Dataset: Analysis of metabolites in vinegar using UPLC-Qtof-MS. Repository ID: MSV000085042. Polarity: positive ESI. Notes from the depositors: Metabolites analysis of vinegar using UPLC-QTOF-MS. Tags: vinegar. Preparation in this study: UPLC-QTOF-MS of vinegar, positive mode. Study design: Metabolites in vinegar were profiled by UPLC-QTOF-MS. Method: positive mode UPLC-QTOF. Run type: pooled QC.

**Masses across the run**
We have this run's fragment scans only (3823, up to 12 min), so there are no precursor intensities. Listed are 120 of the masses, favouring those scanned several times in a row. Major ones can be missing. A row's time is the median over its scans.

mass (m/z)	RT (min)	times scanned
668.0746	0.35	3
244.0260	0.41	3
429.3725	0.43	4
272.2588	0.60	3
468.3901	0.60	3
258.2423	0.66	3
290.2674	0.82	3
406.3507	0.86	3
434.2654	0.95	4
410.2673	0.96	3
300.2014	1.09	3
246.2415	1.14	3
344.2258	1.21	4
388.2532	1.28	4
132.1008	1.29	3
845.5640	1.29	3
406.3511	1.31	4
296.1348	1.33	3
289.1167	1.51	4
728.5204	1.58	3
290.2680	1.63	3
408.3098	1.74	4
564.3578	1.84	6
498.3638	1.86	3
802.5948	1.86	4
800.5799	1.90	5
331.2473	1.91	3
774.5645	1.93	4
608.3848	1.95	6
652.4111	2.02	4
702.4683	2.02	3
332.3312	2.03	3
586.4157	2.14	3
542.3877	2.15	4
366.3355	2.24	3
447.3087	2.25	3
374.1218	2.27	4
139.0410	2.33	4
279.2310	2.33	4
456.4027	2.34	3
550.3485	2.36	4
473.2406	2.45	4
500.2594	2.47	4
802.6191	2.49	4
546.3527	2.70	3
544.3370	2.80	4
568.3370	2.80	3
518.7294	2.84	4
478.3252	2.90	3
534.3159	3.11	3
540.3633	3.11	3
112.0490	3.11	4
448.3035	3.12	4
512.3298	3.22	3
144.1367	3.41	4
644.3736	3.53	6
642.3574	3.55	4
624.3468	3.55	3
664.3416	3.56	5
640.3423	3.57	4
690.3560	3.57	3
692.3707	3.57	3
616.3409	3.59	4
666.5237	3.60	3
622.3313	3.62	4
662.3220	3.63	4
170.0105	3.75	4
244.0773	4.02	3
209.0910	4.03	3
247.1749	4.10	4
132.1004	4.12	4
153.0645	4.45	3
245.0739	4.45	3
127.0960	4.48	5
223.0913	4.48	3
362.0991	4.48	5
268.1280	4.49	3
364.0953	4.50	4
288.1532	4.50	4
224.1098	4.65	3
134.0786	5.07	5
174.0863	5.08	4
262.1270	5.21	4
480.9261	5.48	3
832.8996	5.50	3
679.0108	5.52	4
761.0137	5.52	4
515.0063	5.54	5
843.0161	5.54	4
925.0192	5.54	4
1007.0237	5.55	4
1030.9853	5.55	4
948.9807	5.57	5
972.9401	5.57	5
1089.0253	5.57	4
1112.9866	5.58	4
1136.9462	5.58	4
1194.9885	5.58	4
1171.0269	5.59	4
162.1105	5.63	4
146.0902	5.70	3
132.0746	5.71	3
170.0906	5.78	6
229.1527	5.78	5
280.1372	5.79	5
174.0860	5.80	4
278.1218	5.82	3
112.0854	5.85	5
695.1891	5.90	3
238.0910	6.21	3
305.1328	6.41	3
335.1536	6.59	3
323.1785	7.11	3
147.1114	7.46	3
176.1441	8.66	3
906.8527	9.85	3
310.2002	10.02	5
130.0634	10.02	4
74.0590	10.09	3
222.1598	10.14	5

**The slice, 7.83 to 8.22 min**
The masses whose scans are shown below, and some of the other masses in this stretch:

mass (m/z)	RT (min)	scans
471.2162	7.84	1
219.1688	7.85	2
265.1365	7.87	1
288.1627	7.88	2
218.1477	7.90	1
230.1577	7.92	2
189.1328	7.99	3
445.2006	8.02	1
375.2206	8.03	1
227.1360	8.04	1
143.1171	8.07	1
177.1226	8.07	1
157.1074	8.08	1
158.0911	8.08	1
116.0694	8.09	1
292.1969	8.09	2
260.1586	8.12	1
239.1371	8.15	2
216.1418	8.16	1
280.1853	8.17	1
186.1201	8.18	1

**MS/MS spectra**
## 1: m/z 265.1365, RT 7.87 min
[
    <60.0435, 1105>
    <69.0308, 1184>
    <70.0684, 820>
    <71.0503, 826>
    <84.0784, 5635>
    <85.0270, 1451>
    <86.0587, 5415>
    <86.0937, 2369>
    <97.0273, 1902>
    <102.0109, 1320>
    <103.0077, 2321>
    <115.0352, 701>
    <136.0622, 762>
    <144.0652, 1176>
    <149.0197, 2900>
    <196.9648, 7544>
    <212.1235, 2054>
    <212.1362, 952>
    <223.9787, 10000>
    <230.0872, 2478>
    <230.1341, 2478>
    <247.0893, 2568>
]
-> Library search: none. No confident formula. By mass alone: 86.0587 C4H8NO+, 84.0784 C5H10N+, 71.0503 C4H7O+, 60.0435 C2H6NO+.

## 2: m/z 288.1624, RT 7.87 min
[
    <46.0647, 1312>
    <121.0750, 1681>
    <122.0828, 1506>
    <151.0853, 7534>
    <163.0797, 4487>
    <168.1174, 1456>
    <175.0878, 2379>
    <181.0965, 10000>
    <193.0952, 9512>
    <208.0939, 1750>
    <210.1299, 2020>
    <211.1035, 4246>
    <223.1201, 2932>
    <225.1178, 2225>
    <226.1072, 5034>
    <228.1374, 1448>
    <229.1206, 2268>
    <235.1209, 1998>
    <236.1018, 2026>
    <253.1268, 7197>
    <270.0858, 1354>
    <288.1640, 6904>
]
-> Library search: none. No confident formula. Losses from the precursor: H2O + NH3 to 253.1268. By mass alone: 46.0647 C2H8N+.

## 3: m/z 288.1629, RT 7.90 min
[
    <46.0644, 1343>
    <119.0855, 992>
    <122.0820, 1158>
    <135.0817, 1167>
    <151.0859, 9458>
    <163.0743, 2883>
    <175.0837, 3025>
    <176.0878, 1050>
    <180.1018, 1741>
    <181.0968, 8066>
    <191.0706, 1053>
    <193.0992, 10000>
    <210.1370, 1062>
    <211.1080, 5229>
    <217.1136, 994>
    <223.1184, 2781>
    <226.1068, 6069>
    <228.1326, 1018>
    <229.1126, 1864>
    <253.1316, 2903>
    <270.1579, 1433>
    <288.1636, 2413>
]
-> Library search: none. No confident formula. By mass alone: 46.0644 C2H8N+.

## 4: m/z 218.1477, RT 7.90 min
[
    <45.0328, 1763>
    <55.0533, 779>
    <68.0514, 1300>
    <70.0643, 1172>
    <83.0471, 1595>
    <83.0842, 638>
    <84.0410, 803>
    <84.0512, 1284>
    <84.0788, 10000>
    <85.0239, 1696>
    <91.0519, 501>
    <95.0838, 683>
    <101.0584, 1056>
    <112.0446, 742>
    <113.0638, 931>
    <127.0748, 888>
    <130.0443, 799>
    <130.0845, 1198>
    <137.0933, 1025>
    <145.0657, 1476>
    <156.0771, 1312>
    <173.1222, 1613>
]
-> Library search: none. No confident formula. By mass alone: 84.0788 C5H10N+, 83.0842 C6H11+, 70.0643 C4H8N+, 55.0533 C4H7+, 45.0328 C2H5O+.

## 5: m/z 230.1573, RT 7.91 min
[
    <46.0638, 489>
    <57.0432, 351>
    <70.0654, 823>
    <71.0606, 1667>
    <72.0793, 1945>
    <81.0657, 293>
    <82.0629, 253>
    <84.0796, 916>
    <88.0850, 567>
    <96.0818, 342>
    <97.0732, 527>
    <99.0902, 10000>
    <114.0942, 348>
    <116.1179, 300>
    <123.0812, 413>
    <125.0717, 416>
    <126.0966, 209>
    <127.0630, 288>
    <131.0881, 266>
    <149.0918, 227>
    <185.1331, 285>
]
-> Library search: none. No confident formula. By mass alone: 99.0902 C5H11N2+, 88.0850 C3H10N3+, 84.0796 C5H10N+, 72.0793 C4H10N+, 70.0654 C4H8N+.

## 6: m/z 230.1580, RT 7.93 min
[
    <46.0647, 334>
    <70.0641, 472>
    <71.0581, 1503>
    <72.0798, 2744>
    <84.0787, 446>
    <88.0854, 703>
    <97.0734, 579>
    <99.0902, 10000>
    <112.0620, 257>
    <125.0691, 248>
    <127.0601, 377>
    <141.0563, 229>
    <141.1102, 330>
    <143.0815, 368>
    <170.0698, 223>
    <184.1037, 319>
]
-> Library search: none. No confident formula. By mass alone: 99.0902 C5H11N2+, 88.0854 C3H10N3+, 72.0798 C4H10N+, 71.0581 C3H7N2+.

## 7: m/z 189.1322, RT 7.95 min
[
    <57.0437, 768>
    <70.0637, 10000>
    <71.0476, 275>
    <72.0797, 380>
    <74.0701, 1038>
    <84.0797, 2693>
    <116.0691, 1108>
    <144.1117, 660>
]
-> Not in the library, but it fragments like Symmetric dimethylarginine (CN=C(NC)NCCCC(N)C(=O)O) offset by -14.0157 = -CH2. That gives C7H16N4O2 ([M+H]+). Treat the relationship as a lead only.
Peak formulas, by exact mass: m/z 57.0437 C2H5N2+ loss of C5H12N2O2; m/z 70.0637 C4H8N+ loss of C3H9N3O2; m/z 71.0476 C4H7O+ loss of C3H10N4O; m/z 72.0797 C4H10N+ loss of C3H7N3O2; m/z 116.0691 C5H10NO2+ loss of C2H7N3; m/z 144.1117 C6H14N3O+ loss of CH3NO

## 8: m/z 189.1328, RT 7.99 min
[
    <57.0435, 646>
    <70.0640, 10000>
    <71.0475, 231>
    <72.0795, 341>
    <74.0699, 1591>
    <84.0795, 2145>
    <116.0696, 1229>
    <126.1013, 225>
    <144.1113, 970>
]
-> Ion C7H17N4O2+, likely [M+H]+ of C7H16N4O2; structure open.
Structure candidates for C7H16N4O2 [M+H]+, most likely first: N(5)-methyl-arginine, CN(CCCC(N)C(=O)O)C(=N)N 11%; other 89%
Peak formulas, by exact mass: m/z 57.0435 C2H5N2+ loss of C5H12N2O2; m/z 70.0640 C4H8N+ loss of C3H9N3O2; m/z 84.0795 C5H10N+ loss of C2H7N3O2; m/z 116.0696 C5H10NO2+ loss of C2H7N3; m/z 144.1113 C6H14N3O+ loss of CH3NO

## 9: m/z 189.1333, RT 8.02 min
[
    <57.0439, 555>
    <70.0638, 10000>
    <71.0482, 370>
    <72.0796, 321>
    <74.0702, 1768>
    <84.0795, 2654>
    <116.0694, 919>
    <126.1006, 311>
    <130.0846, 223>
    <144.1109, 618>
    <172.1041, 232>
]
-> Ion C7H17N4O2+, likely [M+H]+ of C7H16N4O2; structure open.
Structure candidates for C7H16N4O2 [M+H]+, most likely first: N(5)-methyl-arginine, CN(CCCC(N)C(=O)O)C(=N)N 11%; other 89%
Peak formulas, by exact mass: m/z 57.0439 C2H5N2+ loss of C5H12N2O2; m/z 70.0638 C4H8N+ loss of C3H9N3O2; m/z 84.0795 C5H10N+ loss of C2H7N3O2; m/z 116.0694 C5H10NO2+ loss of C2H7N3; m/z 144.1109 C6H14N3O+ loss of CH3NO

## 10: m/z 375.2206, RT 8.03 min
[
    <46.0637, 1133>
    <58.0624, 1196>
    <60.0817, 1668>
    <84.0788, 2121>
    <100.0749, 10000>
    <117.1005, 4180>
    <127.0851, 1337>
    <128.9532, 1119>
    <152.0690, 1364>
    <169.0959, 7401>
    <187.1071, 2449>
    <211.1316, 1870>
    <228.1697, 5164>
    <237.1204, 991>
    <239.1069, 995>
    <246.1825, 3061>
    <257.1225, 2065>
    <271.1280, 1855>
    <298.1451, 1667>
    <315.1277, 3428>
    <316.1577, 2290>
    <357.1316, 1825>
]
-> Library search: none. No confident formula. By mass alone: 117.1005 C5H13N2O+, 84.0788 C5H10N+, 60.0817 C3H10N+, 46.0637 C2H8N+.

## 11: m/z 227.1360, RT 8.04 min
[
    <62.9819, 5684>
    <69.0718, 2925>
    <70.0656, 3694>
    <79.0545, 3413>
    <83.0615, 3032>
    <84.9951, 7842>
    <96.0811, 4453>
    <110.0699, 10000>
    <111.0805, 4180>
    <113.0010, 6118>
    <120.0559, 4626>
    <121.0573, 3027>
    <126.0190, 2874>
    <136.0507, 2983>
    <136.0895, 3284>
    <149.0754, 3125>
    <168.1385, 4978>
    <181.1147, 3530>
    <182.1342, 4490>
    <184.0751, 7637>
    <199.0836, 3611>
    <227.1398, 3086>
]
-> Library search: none. No confident formula. By mass alone: 83.0615 C4H7N2+, 70.0656 C4H8N+.

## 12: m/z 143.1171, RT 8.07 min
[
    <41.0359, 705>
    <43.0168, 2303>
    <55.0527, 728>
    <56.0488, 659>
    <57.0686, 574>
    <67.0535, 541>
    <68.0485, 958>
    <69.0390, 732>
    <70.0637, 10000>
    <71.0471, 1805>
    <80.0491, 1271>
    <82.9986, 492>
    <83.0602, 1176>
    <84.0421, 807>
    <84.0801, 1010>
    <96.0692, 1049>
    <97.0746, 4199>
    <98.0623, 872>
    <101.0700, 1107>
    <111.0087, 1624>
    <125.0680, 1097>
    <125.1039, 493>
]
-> The ion is C7H15N2O+.
Peak formulas, by exact mass: m/z 43.0168 C2H3O+ loss of C5H12N2; m/z 55.0527 C4H7+ loss of C3H8N2O; m/z 56.0488 C3H6N+ loss of C4H9NO; m/z 57.0686 C4H9+ loss of C3H6N2O; m/z 67.0535 C5H7+ loss of C2H8N2O; m/z 68.0485 C4H6N+ loss of C3H9NO; m/z 70.0637 C4H8N+ loss of C3H7NO; m/z 71.0471 C4H7O+ loss of C3H8N2; m/z 80.0491 C5H6N+; m/z 83.0602 C4H7N2+ loss of C3H8O; m/z 84.0421 C4H6NO+ loss of C3H9N; m/z 84.0801 C5H10N+ loss of C2H5NO; m/z 97.0746 C5H9N2+ loss of C2H6O; m/z 101.0700 C4H9N2O+ loss of C3H6

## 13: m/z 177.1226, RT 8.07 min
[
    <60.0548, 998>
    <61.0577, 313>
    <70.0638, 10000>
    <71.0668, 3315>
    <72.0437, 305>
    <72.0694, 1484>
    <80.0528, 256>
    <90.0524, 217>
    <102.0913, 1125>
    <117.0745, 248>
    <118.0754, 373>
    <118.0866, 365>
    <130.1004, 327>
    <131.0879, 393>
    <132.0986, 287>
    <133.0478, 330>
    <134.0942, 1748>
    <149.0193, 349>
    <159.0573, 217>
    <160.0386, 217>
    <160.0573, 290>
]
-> Ion C7H17N2O3+, likely [M+H]+ of C7H16N2O3; structure open. Class: Carboxylic acids and derivatives.
Peak formulas, by exact mass: m/z 70.0638 C4H8N+ loss of C3H9NO3; m/z 102.0913 C5H12NO+ loss of C2H5NO2

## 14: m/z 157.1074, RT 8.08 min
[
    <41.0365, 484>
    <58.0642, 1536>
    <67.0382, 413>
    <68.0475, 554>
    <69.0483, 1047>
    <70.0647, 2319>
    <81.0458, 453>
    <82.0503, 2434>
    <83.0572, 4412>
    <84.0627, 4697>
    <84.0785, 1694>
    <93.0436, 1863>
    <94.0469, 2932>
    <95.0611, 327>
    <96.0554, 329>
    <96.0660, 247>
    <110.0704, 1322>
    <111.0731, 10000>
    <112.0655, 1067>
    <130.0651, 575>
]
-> Best ion formula, uncertain: C6H13N4O+. This spectrum alone may not be enough to confirm it. Much of the strong signal is not assigned to this ion.

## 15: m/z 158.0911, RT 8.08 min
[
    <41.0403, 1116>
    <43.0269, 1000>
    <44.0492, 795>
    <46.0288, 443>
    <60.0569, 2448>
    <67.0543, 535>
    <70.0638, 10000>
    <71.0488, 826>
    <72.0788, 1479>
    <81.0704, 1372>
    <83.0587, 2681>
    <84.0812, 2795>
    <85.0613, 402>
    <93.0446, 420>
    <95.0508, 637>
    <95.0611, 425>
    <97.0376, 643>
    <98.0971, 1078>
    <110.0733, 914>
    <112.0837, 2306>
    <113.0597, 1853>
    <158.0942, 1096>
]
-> Best ion formula, uncertain: C6H12N3O2+. This spectrum alone may not be enough to confirm it.
Peak formulas, by exact mass: m/z 44.0492 C2H6N+ loss of C4H6N2O2; m/z 46.0288 CH4NO+ loss of C5H8N2O; m/z 67.0543 C5H7+ loss of CH5N3O2; m/z 70.0638 C4H8N+ loss of C2H4N2O2; m/z 71.0488 C4H7O+ loss of C2H5N3O; m/z 72.0788 C4H10N+ loss of C2H2N2O2; m/z 83.0587 C4H7N2+ loss of C2H5NO2; m/z 84.0812 C5H10N+ loss of CH2N2O2; m/z 93.0446 C5H5N2+; m/z 95.0611 C5H7N2+ loss of CH5NO2; m/z 97.0376 C4H5N2O+ loss of C2H7NO

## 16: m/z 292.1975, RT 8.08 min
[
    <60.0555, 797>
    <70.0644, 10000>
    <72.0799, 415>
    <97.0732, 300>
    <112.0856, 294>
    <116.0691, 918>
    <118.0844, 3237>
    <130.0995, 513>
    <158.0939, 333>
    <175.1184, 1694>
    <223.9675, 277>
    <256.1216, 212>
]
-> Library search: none. Formula candidates: C16H26N3O2+, score 0.10. By mass alone: 118.0844 C5H12NO2+, 116.0691 C5H10NO2+, 70.0644 C4H8N+.

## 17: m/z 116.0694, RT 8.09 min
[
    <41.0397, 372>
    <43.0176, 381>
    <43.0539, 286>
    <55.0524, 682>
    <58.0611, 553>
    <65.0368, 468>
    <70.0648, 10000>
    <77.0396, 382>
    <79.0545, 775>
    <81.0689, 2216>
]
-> [M+H]+ of C5H9NO2; best candidate, uncertain: Proline, O=C(O)C1CCCN1. Class: Carboxylic acids and derivatives.
Structure candidates for C5H9NO2 [M+H]+, most likely first: Proline, O=C(O)C1CCCN1 57%; other 43%
Peak formulas, by exact mass: m/z 55.0524 C4H7+ loss of CH3NO2; m/z 70.0648 C4H8N+ loss of CH2O2

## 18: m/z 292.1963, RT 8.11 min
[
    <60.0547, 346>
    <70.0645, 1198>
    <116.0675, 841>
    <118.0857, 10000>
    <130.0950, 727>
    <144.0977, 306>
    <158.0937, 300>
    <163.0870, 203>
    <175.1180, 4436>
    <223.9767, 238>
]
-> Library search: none. Formula candidates: C11H26N5O4+, score 0.33. By mass alone: 130.0950 C5H12N3O+, 118.0857 C5H12NO2+, 70.0645 C4H8N+.

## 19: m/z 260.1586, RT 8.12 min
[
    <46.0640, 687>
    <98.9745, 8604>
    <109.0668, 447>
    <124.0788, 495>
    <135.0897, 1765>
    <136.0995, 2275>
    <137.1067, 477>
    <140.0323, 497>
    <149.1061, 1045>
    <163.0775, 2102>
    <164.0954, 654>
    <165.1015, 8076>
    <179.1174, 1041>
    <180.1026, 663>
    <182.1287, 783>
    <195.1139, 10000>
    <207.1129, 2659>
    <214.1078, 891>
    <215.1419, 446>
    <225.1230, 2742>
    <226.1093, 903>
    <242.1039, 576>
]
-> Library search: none. No confident formula. Losses from the precursor: H2O + NH3 to 225.1230. By mass alone: 46.0640 C2H8N+.

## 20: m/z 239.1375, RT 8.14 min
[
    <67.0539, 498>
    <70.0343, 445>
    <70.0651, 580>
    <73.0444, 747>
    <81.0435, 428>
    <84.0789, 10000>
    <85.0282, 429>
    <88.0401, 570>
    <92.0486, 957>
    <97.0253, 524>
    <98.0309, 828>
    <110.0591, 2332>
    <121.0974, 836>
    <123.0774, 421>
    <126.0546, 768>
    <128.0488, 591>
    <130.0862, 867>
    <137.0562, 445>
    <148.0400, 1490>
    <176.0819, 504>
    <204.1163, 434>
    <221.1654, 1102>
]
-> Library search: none. Formula candidates: C12H19N2O3+, score 0.16. By mass alone: 88.0401 C3H6NO2+, 84.0789 C5H10N+, 70.0651 C4H8N+.

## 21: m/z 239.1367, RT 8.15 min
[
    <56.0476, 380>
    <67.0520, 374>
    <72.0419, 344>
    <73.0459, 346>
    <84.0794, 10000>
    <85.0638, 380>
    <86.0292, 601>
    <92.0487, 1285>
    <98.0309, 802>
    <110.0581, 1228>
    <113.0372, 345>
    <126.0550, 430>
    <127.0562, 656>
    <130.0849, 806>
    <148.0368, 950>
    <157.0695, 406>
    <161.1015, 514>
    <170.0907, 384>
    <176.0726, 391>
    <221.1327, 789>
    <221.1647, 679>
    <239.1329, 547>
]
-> Best ion formula, uncertain: C12H19N2O3+.
Peak formulas, by exact mass: m/z 84.0794 C5H10N+ loss of C7H9NO3; m/z 92.0487 C6H6N+ loss of C6H13NO3; m/z 110.0581 C6H8NO+ loss of C6H11NO2; m/z 126.0550 C6H8NO2+ loss of C6H11NO; m/z 130.0849 C6H12NO2+ loss of C6H7NO

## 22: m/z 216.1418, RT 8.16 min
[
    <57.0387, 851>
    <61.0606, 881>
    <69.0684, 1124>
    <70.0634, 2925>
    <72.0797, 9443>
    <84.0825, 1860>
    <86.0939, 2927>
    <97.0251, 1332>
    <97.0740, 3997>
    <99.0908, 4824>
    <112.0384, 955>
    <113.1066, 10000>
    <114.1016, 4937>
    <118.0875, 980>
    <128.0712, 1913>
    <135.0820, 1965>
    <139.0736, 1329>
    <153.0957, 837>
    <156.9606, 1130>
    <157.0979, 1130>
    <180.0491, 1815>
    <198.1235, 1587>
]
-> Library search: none. No confident formula. By mass alone: 72.0797 C4H10N+, 70.0634 C4H8N+, 69.0684 C5H9+.

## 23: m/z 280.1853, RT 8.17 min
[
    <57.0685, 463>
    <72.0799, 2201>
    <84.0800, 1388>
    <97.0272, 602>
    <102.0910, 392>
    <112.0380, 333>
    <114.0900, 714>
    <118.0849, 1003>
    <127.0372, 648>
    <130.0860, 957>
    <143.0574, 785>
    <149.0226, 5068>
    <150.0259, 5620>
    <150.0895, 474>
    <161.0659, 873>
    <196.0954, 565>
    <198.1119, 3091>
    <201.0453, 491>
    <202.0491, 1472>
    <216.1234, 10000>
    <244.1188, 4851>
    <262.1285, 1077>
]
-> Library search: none. No confident formula. By mass alone: 118.0849 C5H12NO2+, 84.0800 C5H10N+, 72.0799 C4H10N+.

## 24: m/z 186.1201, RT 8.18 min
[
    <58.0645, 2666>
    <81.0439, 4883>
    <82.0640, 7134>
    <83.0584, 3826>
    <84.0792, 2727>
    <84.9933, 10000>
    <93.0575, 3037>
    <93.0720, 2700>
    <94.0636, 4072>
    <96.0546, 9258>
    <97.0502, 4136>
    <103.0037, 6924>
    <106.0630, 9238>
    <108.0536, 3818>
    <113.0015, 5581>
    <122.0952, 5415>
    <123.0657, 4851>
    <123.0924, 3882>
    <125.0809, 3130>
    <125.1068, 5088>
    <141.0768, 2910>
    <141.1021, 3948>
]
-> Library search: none. No confident formula. By mass alone: 84.0792 C5H10N+, 58.0645 C3H8N+.

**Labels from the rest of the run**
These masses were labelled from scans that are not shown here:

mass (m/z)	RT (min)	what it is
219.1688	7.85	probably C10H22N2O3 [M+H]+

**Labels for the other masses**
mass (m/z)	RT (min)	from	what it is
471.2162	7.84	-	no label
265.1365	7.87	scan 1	no label
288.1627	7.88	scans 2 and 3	no label
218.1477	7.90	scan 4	no label
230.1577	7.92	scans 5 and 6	no label
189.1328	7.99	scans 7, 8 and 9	probably C7H16N4O2 [M+H]+
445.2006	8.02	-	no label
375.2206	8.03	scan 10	no label
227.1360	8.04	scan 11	no label
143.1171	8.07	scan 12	C7H15N2O+
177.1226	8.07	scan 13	probably C7H16N2O3 [M+H]+
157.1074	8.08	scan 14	tentatively C6H13N4O+ (the spectrum may be mixed)
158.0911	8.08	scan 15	tentatively C6H12N3O2+
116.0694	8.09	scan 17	tentatively Proline, C5H9NO2 [M+H]+
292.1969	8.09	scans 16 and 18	no label
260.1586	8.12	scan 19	no label
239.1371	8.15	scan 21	tentatively C12H19N2O3+
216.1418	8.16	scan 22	no label
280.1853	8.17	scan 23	no label
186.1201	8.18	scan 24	no label